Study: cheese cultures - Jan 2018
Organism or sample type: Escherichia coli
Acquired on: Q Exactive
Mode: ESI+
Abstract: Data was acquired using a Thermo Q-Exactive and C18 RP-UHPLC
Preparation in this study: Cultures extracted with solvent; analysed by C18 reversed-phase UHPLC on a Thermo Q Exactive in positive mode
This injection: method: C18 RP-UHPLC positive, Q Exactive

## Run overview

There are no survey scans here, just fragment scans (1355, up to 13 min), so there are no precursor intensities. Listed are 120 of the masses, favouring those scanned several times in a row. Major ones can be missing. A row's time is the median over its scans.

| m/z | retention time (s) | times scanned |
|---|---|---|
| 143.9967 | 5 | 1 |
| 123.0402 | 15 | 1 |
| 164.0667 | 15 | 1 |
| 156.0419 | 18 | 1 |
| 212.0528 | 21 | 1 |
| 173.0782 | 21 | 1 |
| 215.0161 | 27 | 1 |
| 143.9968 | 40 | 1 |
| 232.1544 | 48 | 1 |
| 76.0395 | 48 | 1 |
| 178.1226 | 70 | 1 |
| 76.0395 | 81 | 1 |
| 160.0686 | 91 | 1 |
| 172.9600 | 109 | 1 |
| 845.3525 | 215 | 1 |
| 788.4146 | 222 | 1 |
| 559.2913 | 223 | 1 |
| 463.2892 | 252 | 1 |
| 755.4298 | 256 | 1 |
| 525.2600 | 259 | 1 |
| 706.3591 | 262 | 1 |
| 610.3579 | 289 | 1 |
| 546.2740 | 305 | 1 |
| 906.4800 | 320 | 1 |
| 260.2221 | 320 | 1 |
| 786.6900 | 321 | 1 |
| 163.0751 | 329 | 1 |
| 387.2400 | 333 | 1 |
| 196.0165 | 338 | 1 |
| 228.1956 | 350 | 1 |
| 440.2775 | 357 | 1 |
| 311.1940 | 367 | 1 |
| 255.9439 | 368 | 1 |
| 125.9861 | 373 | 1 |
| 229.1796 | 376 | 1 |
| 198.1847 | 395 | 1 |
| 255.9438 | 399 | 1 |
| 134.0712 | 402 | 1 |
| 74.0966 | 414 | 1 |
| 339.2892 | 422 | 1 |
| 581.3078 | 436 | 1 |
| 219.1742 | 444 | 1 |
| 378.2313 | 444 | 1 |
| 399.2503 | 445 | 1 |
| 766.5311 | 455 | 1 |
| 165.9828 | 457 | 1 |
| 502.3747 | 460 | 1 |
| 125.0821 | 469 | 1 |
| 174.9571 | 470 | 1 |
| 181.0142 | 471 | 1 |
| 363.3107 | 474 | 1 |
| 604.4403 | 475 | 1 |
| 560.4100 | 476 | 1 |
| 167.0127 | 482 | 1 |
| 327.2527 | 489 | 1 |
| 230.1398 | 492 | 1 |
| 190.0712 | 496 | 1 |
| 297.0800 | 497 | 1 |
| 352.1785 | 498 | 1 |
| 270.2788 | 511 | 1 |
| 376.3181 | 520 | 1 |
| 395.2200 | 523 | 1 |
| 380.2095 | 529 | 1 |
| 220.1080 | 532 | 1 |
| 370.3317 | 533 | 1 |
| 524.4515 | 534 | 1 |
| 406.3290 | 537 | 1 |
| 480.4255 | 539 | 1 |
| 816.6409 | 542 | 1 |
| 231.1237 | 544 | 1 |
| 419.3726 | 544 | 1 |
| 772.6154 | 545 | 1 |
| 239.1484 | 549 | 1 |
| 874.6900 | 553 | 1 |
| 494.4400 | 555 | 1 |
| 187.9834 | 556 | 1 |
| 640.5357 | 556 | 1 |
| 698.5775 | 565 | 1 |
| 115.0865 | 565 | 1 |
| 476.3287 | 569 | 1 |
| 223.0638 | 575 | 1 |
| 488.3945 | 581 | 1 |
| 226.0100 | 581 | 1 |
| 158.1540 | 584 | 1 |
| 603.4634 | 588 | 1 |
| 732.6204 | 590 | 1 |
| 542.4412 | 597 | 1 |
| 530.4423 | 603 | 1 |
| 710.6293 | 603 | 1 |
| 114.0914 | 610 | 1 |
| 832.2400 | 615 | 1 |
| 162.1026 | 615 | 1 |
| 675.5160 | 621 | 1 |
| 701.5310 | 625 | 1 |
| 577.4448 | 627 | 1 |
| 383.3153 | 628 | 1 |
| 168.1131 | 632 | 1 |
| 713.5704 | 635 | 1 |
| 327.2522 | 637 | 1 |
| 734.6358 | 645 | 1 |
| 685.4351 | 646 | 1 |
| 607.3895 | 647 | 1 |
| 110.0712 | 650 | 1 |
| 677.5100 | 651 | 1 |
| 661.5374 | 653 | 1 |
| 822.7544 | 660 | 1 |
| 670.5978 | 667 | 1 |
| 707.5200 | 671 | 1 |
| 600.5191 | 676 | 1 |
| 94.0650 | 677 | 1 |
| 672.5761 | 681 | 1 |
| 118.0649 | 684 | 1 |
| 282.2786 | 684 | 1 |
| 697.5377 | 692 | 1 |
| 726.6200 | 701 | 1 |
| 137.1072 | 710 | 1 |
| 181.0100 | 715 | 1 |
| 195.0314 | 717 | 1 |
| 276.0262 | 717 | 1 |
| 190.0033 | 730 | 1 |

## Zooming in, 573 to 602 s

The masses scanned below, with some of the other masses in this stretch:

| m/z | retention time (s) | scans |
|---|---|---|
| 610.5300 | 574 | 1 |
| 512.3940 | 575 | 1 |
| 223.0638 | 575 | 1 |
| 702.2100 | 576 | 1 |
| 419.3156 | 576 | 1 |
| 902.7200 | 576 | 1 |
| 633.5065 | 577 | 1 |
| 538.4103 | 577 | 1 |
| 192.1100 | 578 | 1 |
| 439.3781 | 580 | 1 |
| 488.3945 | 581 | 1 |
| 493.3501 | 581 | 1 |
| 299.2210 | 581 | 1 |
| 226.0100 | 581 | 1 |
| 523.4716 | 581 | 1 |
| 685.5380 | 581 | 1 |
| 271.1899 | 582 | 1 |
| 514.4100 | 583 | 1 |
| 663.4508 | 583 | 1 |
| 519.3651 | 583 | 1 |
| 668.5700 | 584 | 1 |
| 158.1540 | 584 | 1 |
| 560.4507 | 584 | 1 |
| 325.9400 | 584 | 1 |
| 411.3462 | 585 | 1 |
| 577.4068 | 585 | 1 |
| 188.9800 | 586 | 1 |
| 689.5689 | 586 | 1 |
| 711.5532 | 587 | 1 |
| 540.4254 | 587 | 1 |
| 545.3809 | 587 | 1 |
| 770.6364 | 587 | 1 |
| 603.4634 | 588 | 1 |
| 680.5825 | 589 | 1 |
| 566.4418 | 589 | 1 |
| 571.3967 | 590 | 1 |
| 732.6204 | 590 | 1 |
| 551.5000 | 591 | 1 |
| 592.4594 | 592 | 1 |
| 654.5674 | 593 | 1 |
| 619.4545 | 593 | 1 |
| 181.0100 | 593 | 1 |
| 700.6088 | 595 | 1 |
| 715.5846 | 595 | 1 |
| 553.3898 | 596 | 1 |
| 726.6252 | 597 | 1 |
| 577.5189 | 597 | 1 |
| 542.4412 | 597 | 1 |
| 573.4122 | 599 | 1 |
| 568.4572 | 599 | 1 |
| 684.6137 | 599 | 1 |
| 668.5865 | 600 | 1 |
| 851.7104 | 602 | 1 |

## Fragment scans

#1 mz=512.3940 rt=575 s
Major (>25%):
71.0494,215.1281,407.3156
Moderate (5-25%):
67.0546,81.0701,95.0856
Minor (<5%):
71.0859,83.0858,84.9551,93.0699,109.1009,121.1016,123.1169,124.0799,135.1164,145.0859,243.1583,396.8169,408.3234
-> Ion formula C29H54NO6+; adduct and structure open. Class: Glycerolipids.
Annotated peaks: 67.0546 C5H7+ | 71.0494 C4H7O+ | 81.0701 C6H9+ | 95.0856 C7H11+ | 109.1009 C8H13+ | 123.1169 C9H15+ | 215.1281 C11H19O4+ | 407.3156 C25H43O4+

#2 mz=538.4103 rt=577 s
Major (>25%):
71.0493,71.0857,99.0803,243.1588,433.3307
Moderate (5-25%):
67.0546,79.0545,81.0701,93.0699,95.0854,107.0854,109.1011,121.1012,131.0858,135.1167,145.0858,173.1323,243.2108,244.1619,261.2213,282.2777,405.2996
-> Ion formula C31H56NO6+; adduct and structure open.
Annotated peaks: 67.0546 C5H7+ | 71.0493 C4H7O+ | 71.0857 C5H11+ | 79.0545 C6H7+ | 81.0701 C6H9+ | 93.0699 C7H9+ | 95.0854 C7H11+ | 99.0803 C6H11O+ | 107.0854 C8H11+ | 109.1011 C8H13+ | 121.1012 C9H13+ | 131.0858 C10H11+ | 135.1167 C10H15+ | 145.0858 C7H13O3+ | 173.1323 C13H17+ | 243.1588 C13H23O4+ | 243.2108 C18H27+ | 261.2213 C18H29O+ | 282.2777 C18H36NO+ | 405.2996 C25H41O4+ | 433.3307 C27H45O4+

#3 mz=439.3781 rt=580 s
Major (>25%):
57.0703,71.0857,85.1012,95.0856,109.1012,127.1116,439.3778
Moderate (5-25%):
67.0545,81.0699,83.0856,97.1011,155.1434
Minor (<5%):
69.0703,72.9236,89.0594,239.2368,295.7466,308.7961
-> Ion formula C27H51O4+; adduct and structure open.
Annotated peaks: 57.0703 C4H9+ | 67.0545 C5H7+ | 71.0857 C5H11+ | 81.0699 C6H9+ | 83.0856 C6H11+ | 85.1012 C6H13+ | 95.0856 C7H11+ | 97.1011 C7H13+ | 109.1012 C8H13+ | 127.1116 C8H15O+ | 155.1434 C10H19O+ | 439.3778 precursor

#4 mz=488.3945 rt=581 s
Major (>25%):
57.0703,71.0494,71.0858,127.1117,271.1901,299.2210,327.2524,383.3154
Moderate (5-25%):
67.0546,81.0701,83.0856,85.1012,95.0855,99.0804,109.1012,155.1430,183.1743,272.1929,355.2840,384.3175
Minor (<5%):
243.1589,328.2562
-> Ion formula probably C27H54NO6+.
Annotated peaks: 57.0703 C4H9+ | 67.0546 C5H7+ | 71.0494 C4H7O+ | 71.0858 C5H11+ | 81.0701 C6H9+ | 83.0856 C6H11+ | 85.1012 C6H13+ | 95.0855 C7H11+ | 99.0804 C6H11O+ | 109.1012 C8H13+ | 127.1117 C8H15O+ | 155.1430 C10H19O+ | 183.1743 C12H23O+ | 243.1589 C13H23O4+ | 271.1901 C15H27O4+ | 299.2210 C17H31O4+ | 327.2524 C19H35O4+ | 355.2840 C21H39O4+ | 383.3154 C23H43O4+

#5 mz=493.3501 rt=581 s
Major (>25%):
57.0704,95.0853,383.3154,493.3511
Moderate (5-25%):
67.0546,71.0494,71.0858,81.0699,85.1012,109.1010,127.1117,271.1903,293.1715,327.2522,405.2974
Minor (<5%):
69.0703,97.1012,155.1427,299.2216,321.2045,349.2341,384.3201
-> C27H50NaO6+; most likely C27H50O6 as [M+Na]+. No structure assigned.
Annotated peaks: 57.0704 C4H9+ | 67.0546 C5H7+ | 69.0703 C5H9+ | 71.0494 C4H7O+ | 71.0858 C5H11+ | 81.0699 C6H9+ | 85.1012 C6H13+ | 95.0853 C7H11+ | 97.1012 C7H13+ | 109.1010 C8H13+ | 127.1117 C8H15O+ | 155.1427 C10H19O+ | 271.1903 C15H27O4+ | 293.1715 C15H26NaO4+ | 299.2216 C17H31O4+ | 321.2045 C17H30NaO4+ | 327.2522 C19H35O4+ | 349.2341 C19H34NaO4+ | 383.3154 C23H43O4+ | 405.2974 C23H42NaO4+ | 493.3511 precursor

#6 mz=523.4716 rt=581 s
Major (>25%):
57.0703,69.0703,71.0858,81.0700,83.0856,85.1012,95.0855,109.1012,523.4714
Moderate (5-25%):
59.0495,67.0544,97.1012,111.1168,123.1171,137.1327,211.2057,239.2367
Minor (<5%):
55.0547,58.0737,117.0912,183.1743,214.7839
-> Ion formula C33H63O4+; adduct and structure open.
Annotated peaks: 55.0547 C4H7+ | 57.0703 C4H9+ | 59.0495 C3H7O+ | 67.0544 C5H7+ | 69.0703 C5H9+ | 71.0858 C5H11+ | 81.0700 C6H9+ | 83.0856 C6H11+ | 85.1012 C6H13+ | 95.0855 C7H11+ | 97.1012 C7H13+ | 109.1012 C8H13+ | 111.1168 C8H15+ | 117.0912 C6H13O2+ | 123.1171 C9H15+ | 137.1327 C10H17+ | 183.1743 C12H23O+ | 211.2057 C14H27O+ | 239.2367 C16H31O+ | 523.4714 precursor

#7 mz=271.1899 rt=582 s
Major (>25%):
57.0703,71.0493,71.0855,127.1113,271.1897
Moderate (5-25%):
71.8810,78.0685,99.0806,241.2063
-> Ion formula C15H27O4+; adduct and structure open. Possibly formed in the source.
Annotated peaks: 57.0703 C4H9+ | 71.0493 C4H7O+ | 71.0855 C5H11+ | 99.0806 C6H11O+ | 127.1113 C8H15O+ | 271.1897 precursor

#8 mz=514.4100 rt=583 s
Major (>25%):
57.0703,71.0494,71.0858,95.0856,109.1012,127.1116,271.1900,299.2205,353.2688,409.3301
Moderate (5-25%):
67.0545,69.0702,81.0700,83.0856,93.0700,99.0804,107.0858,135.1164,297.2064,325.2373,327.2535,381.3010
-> Ion formula C29H56NO6+; adduct and structure open.
Annotated peaks: 57.0703 C4H9+ | 67.0545 C5H7+ | 69.0702 C5H9+ | 71.0494 C4H7O+ | 71.0858 C5H11+ | 81.0700 C6H9+ | 83.0856 C6H11+ | 93.0700 C7H9+ | 95.0856 C7H11+ | 99.0804 C6H11O+ | 107.0858 C8H11+ | 109.1012 C8H13+ | 127.1116 C8H15O+ | 135.1164 C10H15+ | 271.1900 C15H27O4+ | 297.2064 C17H29O4+ | 299.2205 C17H31O4+ | 325.2373 C19H33O4+ | 327.2535 C19H35O4+ | 353.2688 C21H37O4+ | 381.3010 C23H41O4+ | 409.3301 C25H45O4+

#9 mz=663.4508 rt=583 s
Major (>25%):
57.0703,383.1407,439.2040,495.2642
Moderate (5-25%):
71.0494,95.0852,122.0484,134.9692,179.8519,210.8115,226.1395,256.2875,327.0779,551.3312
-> Likely Tris(2,4-di-tert-butylphenyl)phosphate, CC(C)(C)c1ccc(OP(=O)(Oc2ccc(C(C)(C)C)cc2C(C)(C)C)Oc2ccc(C(C)(C)C)cc2C(C)(C)C)c(C(C)(C)C)c1 or a close isomer (C42H63O4P, [M+H]+).
Candidates for C42H63O4P [M+H]+, with the chance of each: Tris(2,4-di-tert-butylphenyl)phosphate, CC(C)(C)c1ccc(OP(=O)(Oc2ccc(C(C)(C)C)cc2C(C)(C)C)Oc2ccc(C(C)(C)C)cc2C(C)(C)C)c(C(C)(C)C)c1 42% | tris(3,5-ditert-butylphenyl) phosphate, CC(C)(C)c1cc(OP(=O)(Oc2cc(C(C)(C)C)cc(C(C)(C)C)c2)Oc2cc(C(C)(C)C)cc(C(C)(C)C)c2)cc(C(C)(C)C)c1 3% | something else 55%
Annotated peaks: 57.0703 C4H9+ | 71.0494 C4H7O+ | 95.0852 C7H11+ | 327.0779 C18H16O4P+ | 383.1407 C22H24O4P+ | 439.2040 C26H32O4P+ | 495.2642 C30H40O4P+

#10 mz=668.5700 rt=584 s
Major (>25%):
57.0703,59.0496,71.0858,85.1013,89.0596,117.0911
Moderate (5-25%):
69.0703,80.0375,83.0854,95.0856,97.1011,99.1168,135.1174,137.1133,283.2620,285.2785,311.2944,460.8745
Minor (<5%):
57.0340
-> C36H78NO9+; most likely C36H74O9 as [M+NH4]+. No structure assigned. Class: Organooxygen compounds.
Candidates for C36H74O9 [M+NH4]+, with the chance of each: CCCCCCCCCCCCOCC(C)OCC(C)OCC(C)OCC(C)OCC(C)OCC(C)OCC(C)OCC(C)O (in silico) 13% | CCCCCCCCCCCCOC(C)COC(C)COC(C)COC(C)COC(C)COC(C)COC(C)COC(C)CO 13% | CCCCCCCCCCCCCCOCC(C)OCC(C)OCC(C)OCC(C)OCC(C)OCC(C)OCCOCCO 4% | something else 70%
Annotated peaks: 57.0340 C3H5O+ | 57.0703 C4H9+ | 59.0496 C3H7O+ | 69.0703 C5H9+ | 71.0858 C5H11+ | 83.0854 C6H11+ | 85.1013 C6H13+ | 95.0856 C7H11+ | 97.1011 C7H13+ | 99.1168 C7H15+ | 117.0911 C6H13O2+ | 135.1174 C10H15+ | 283.2620 C18H35O2+ | 285.2785 C18H37O2+ | 311.2944 C20H39O2+

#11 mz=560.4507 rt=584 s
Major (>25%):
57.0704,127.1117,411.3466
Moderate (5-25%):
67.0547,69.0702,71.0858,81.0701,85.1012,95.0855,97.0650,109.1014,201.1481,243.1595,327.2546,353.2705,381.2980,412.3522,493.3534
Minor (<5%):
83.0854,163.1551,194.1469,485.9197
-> Ion formula probably C31H62NO7+.
Annotated peaks: 57.0704 C4H9+ | 67.0547 C5H7+ | 69.0702 C5H9+ | 71.0858 C5H11+ | 81.0701 C6H9+ | 83.0854 C6H11+ | 85.1012 C6H13+ | 95.0855 C7H11+ | 97.0650 C6H9O+ | 109.1014 C8H13+ | 127.1117 C8H15O+ | 201.1481 C11H21O3+ | 243.1595 C13H23O4+ | 411.3466 C25H47O4+

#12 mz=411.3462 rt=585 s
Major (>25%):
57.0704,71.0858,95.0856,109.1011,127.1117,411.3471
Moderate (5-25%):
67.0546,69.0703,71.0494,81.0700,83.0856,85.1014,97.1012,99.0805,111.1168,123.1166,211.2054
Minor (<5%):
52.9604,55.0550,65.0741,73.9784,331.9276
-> Ion formula C25H47O4+; adduct and structure open.
Annotated peaks: 57.0704 C4H9+ | 67.0546 C5H7+ | 69.0703 C5H9+ | 71.0494 C4H7O+ | 71.0858 C5H11+ | 81.0700 C6H9+ | 83.0856 C6H11+ | 85.1014 C6H13+ | 95.0856 C7H11+ | 97.1012 C7H13+ | 99.0805 C6H11O+ | 109.1011 C8H13+ | 111.1168 C8H15+ | 123.1166 C9H15+ | 127.1117 C8H15O+ | 211.2054 C14H27O+ | 411.3471 precursor

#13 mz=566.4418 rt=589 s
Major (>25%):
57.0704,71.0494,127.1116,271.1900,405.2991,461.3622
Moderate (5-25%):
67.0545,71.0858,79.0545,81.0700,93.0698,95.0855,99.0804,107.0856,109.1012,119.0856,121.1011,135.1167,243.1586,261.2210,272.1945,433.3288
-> [M+NH4]+ of TG 30:3, C33H56O6 (rule-based lipid annotation).
Annotated peaks: 57.0704 C4H9+ | 67.0545 C5H7+ | 71.0494 C4H7O+ | 71.0858 C5H11+ | 79.0545 C6H7+ | 81.0700 C6H9+ | 93.0698 C7H9+ | 95.0855 C7H11+ | 99.0804 C6H11O+ | 107.0856 C8H11+ | 109.1012 C8H13+ | 119.0856 C9H11+ | 121.1011 C9H13+ | 127.1116 C8H15O+ | 135.1167 C10H15+ | 243.1586 C13H23O4+ | 261.2210 C18H29O+ | 271.1900 C15H27O4+ | 405.2991 C25H41O4+ | 461.3622 C29H49O4+

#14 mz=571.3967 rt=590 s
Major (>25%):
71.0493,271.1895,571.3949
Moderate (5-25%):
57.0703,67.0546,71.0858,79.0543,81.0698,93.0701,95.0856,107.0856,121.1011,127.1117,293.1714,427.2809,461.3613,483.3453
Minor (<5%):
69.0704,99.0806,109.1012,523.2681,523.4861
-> Elutes with scan 13, and the two masses fit one molecule, C33H56O6, as [M+NH4]+ there and [M+Na]+ here. The ion is then C33H56NaO6+.
Annotated peaks: 57.0703 C4H9+ | 67.0546 C5H7+ | 69.0704 C5H9+ | 71.0493 C4H7O+ | 71.0858 C5H11+ | 79.0543 C6H7+ | 81.0698 C6H9+ | 93.0701 C7H9+ | 95.0856 C7H11+ | 99.0806 C6H11O+ | 107.0856 C8H11+ | 109.1012 C8H13+ | 121.1011 C9H13+ | 127.1117 C8H15O+ | 271.1895 C15H27O4+ | 293.1714 C15H26NaO4+ | 427.2809 C25H40NaO4+ | 571.3949 precursor

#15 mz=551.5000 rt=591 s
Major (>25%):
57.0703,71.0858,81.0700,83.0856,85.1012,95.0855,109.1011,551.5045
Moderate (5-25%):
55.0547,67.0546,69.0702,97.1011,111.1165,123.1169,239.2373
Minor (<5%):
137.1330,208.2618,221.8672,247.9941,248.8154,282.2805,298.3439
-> Ion formula C35H67O4+; adduct and structure open.
Annotated peaks: 55.0547 C4H7+ | 57.0703 C4H9+ | 67.0546 C5H7+ | 69.0702 C5H9+ | 71.0858 C5H11+ | 81.0700 C6H9+ | 83.0856 C6H11+ | 85.1012 C6H13+ | 95.0855 C7H11+ | 97.1011 C7H13+ | 109.1011 C8H13+ | 111.1165 C8H15+ | 123.1169 C9H15+ | 239.2373 C16H31O+ | 551.5045 precursor

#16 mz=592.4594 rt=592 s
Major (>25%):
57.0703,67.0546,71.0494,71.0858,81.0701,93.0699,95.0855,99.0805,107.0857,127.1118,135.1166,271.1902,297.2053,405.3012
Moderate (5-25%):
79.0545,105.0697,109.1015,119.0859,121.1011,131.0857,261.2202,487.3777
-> Small ions: 135.1166 C10H15+, 131.0857 C10H11+, 127.1118 C8H15O+, 121.1011 C9H13+, 119.0859 C9H11+, 109.1015 C8H13+, 107.0857 C8H11+, 105.0697 C8H9+, 99.0805 C6H11O+, 95.0855 C7H11+, 93.0699 C7H9+, 81.0701 C6H9+, 79.0545 C6H7+, 71.0858 C5H11+, 71.0494 C4H7O+, 67.0546 C5H7+, 57.0703 C4H9+. Tentative formulas, best first: C35H62NO6+, score 0.33; C32H66NO6S+, score 0.19.

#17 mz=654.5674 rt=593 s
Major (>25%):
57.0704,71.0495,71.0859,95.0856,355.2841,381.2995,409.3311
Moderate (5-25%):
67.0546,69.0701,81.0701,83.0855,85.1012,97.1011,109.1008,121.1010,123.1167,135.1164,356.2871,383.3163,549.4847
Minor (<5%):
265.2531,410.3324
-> Ion formula probably C39H76NO6+.
Annotated peaks: 57.0704 C4H9+ | 67.0546 C5H7+ | 69.0701 C5H9+ | 71.0495 C4H7O+ | 71.0859 C5H11+ | 81.0701 C6H9+ | 83.0855 C6H11+ | 85.1012 C6H13+ | 95.0856 C7H11+ | 97.1011 C7H13+ | 109.1008 C8H13+ | 121.1010 C9H13+ | 123.1167 C9H15+ | 135.1164 C10H15+ | 265.2531 C18H33O+ | 355.2841 C21H39O4+ | 381.2995 C23H41O4+ | 383.3163 C23H43O4+ | 409.3311 C25H45O4+

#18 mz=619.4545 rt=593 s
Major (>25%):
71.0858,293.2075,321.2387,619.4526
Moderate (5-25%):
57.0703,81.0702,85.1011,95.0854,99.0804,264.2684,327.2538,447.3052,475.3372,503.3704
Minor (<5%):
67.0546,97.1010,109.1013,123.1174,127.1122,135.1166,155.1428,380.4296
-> Ion formula probably C35H64NaO7+.
Annotated peaks: 57.0703 C4H9+ | 67.0546 C5H7+ | 71.0858 C5H11+ | 81.0702 C6H9+ | 85.1011 C6H13+ | 95.0854 C7H11+ | 97.1010 C7H13+ | 99.0804 C6H11O+ | 109.1013 C8H13+ | 123.1174 C9H15+ | 127.1122 C8H15O+ | 135.1166 C10H15+ | 155.1428 C10H19O+ | 293.2075 C16H30NaO3+ | 321.2387 C18H34NaO3+ | 327.2538 C19H35O4+ | 475.3372 C27H48NaO5+ | 503.3704 C29H52NaO5+ | 619.4526 precursor

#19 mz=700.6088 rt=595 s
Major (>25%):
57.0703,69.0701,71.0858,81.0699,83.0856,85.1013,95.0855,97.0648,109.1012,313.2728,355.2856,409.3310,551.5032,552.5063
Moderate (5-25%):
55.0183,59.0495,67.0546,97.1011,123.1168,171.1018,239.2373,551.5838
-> Ion formula C41H82NO7+; adduct and structure open.
Annotated peaks: 55.0183 C3H3O+ | 57.0703 C4H9+ | 59.0495 C3H7O+ | 67.0546 C5H7+ | 69.0701 C5H9+ | 71.0858 C5H11+ | 81.0699 C6H9+ | 83.0856 C6H11+ | 85.1013 C6H13+ | 95.0855 C7H11+ | 97.0648 C6H9O+ | 97.1011 C7H13+ | 109.1012 C8H13+ | 123.1168 C9H15+ | 171.1018 C9H15O3+ | 239.2373 C16H31O+ | 313.2728 C19H37O3+ | 355.2856 C21H39O4+ | 551.5032 C35H67O4+

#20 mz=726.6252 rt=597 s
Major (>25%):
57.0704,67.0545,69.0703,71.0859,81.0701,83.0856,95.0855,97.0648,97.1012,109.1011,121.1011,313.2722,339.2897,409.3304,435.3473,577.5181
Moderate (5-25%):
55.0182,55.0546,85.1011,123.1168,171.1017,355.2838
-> Ion formula probably C43H84NO7+.
Annotated peaks: 55.0182 C3H3O+ | 55.0546 C4H7+ | 57.0704 C4H9+ | 67.0545 C5H7+ | 69.0703 C5H9+ | 71.0859 C5H11+ | 81.0701 C6H9+ | 83.0856 C6H11+ | 85.1011 C6H13+ | 95.0855 C7H11+ | 97.0648 C6H9O+ | 97.1012 C7H13+ | 109.1011 C8H13+ | 121.1011 C9H13+ | 123.1168 C9H15+ | 171.1017 C9H15O3+ | 313.2722 C19H37O3+ | 339.2897 C21H39O3+ | 355.2838 C21H39O4+ | 409.3304 C25H45O4+ | 577.5181 C37H69O4+

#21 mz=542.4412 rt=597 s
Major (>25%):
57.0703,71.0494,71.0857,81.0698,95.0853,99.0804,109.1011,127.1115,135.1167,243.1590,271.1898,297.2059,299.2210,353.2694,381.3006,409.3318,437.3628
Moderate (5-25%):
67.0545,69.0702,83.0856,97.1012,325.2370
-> Ion formula C31H60NO6+; adduct and structure open.
Annotated peaks: 57.0703 C4H9+ | 67.0545 C5H7+ | 69.0702 C5H9+ | 71.0494 C4H7O+ | 71.0857 C5H11+ | 81.0698 C6H9+ | 83.0856 C6H11+ | 95.0853 C7H11+ | 97.1012 C7H13+ | 99.0804 C6H11O+ | 109.1011 C8H13+ | 127.1115 C8H15O+ | 135.1167 C10H15+ | 243.1590 C13H23O4+ | 271.1898 C15H27O4+ | 297.2059 C17H29O4+ | 299.2210 C17H31O4+ | 325.2370 C19H33O4+ | 353.2694 C21H37O4+ | 381.3006 C23H41O4+ | 409.3318 C25H45O4+ | 437.3628 C27H49O4+

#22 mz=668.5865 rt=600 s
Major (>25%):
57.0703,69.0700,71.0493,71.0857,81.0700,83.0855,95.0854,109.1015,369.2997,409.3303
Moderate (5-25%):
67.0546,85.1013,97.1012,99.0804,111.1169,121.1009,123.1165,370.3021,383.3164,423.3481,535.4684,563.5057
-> C40H78NO6+; most likely C40H74O6 as [M+NH4]+. No structure assigned.
Annotated peaks: 57.0703 C4H9+ | 67.0546 C5H7+ | 69.0700 C5H9+ | 71.0493 C4H7O+ | 71.0857 C5H11+ | 81.0700 C6H9+ | 83.0855 C6H11+ | 85.1013 C6H13+ | 95.0854 C7H11+ | 97.1012 C7H13+ | 99.0804 C6H11O+ | 109.1015 C8H13+ | 111.1169 C8H15+ | 121.1009 C9H13+ | 123.1165 C9H15+ | 369.2997 C22H41O4+ | 383.3164 C23H43O4+ | 409.3303 C25H45O4+ | 423.3481 C26H47O4+

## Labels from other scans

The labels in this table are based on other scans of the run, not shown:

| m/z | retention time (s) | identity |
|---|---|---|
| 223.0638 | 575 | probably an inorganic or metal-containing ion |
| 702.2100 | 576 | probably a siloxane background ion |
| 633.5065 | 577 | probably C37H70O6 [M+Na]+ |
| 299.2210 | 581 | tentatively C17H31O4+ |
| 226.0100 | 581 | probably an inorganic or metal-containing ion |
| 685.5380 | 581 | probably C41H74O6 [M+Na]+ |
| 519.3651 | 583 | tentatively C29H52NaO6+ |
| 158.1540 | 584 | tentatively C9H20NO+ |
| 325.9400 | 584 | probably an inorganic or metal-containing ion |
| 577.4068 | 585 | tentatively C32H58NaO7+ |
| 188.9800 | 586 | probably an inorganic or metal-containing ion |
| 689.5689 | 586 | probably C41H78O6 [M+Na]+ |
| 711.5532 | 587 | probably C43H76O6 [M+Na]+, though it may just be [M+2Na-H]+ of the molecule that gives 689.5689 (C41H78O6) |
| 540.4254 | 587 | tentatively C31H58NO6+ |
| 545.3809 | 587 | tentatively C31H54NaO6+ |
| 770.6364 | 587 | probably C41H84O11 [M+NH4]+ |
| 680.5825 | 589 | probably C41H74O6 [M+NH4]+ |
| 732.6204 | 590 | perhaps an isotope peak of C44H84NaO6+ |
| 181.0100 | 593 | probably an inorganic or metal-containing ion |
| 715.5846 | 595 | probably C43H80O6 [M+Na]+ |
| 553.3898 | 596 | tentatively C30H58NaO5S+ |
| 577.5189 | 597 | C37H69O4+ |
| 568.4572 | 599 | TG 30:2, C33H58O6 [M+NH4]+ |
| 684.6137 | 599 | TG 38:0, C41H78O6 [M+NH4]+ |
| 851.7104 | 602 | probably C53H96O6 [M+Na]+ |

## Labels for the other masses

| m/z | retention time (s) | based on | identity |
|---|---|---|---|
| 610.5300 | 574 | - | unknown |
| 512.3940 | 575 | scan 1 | C29H54NO6+ |
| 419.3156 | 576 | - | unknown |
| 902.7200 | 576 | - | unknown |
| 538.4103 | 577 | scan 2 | C31H56NO6+ |
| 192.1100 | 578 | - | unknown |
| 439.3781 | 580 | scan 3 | C27H51O4+ |
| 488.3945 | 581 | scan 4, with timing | probably [M+NH4]+ of the molecule that gives 493.3501 (C27H50O6) |
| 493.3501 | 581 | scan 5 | probably C27H50O6 [M+Na]+ |
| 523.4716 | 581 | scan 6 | C33H63O4+ |
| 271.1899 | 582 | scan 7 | C15H27O4+ |
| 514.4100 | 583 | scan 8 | C29H56NO6+ |
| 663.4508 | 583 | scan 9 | likely Tris(2,4-di-tert-butylphenyl)phosphate or an isomer, C42H63O4P [M+H]+, usually a lab contaminant |
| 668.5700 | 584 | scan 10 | probably C36H74O9 [M+NH4]+ |
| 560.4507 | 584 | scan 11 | tentatively C31H62NO7+ |
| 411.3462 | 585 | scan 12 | C25H47O4+ |
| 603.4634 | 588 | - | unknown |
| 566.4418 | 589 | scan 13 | TG 30:3, C33H56O6 [M+NH4]+ |
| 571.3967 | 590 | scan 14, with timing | probably [M+Na]+ of the molecule that gives 566.4418 (TG 30:3) |
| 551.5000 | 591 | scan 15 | C35H67O4+ |
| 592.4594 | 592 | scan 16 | unknown |
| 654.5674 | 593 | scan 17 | tentatively C39H76NO6+ |
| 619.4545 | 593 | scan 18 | tentatively C35H64NaO7+ |
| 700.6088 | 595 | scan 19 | C41H82NO7+ |
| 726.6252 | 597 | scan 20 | tentatively C43H84NO7+ |
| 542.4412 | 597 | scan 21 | C31H60NO6+ |
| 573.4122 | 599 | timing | probably [M+Na]+ of the molecule that gives 568.4572 (TG 30:2) |
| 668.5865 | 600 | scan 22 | probably C40H74O6 [M+NH4]+ |

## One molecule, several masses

- At 581 s, 2 masses probably come from one molecule, C27H50O6: 493.3501 [M+Na]+ and 488.3945 [M+NH4]+.
- At 589 s, 2 masses probably come from one molecule, TG 30:3 (C33H56O6): 566.4418 [M+NH4]+ and 571.3967 [M+Na]+.
- At 599 s, 2 masses probably come from one molecule, TG 30:2 (C33H58O6): 568.4572 [M+NH4]+ and 573.4122 [M+Na]+.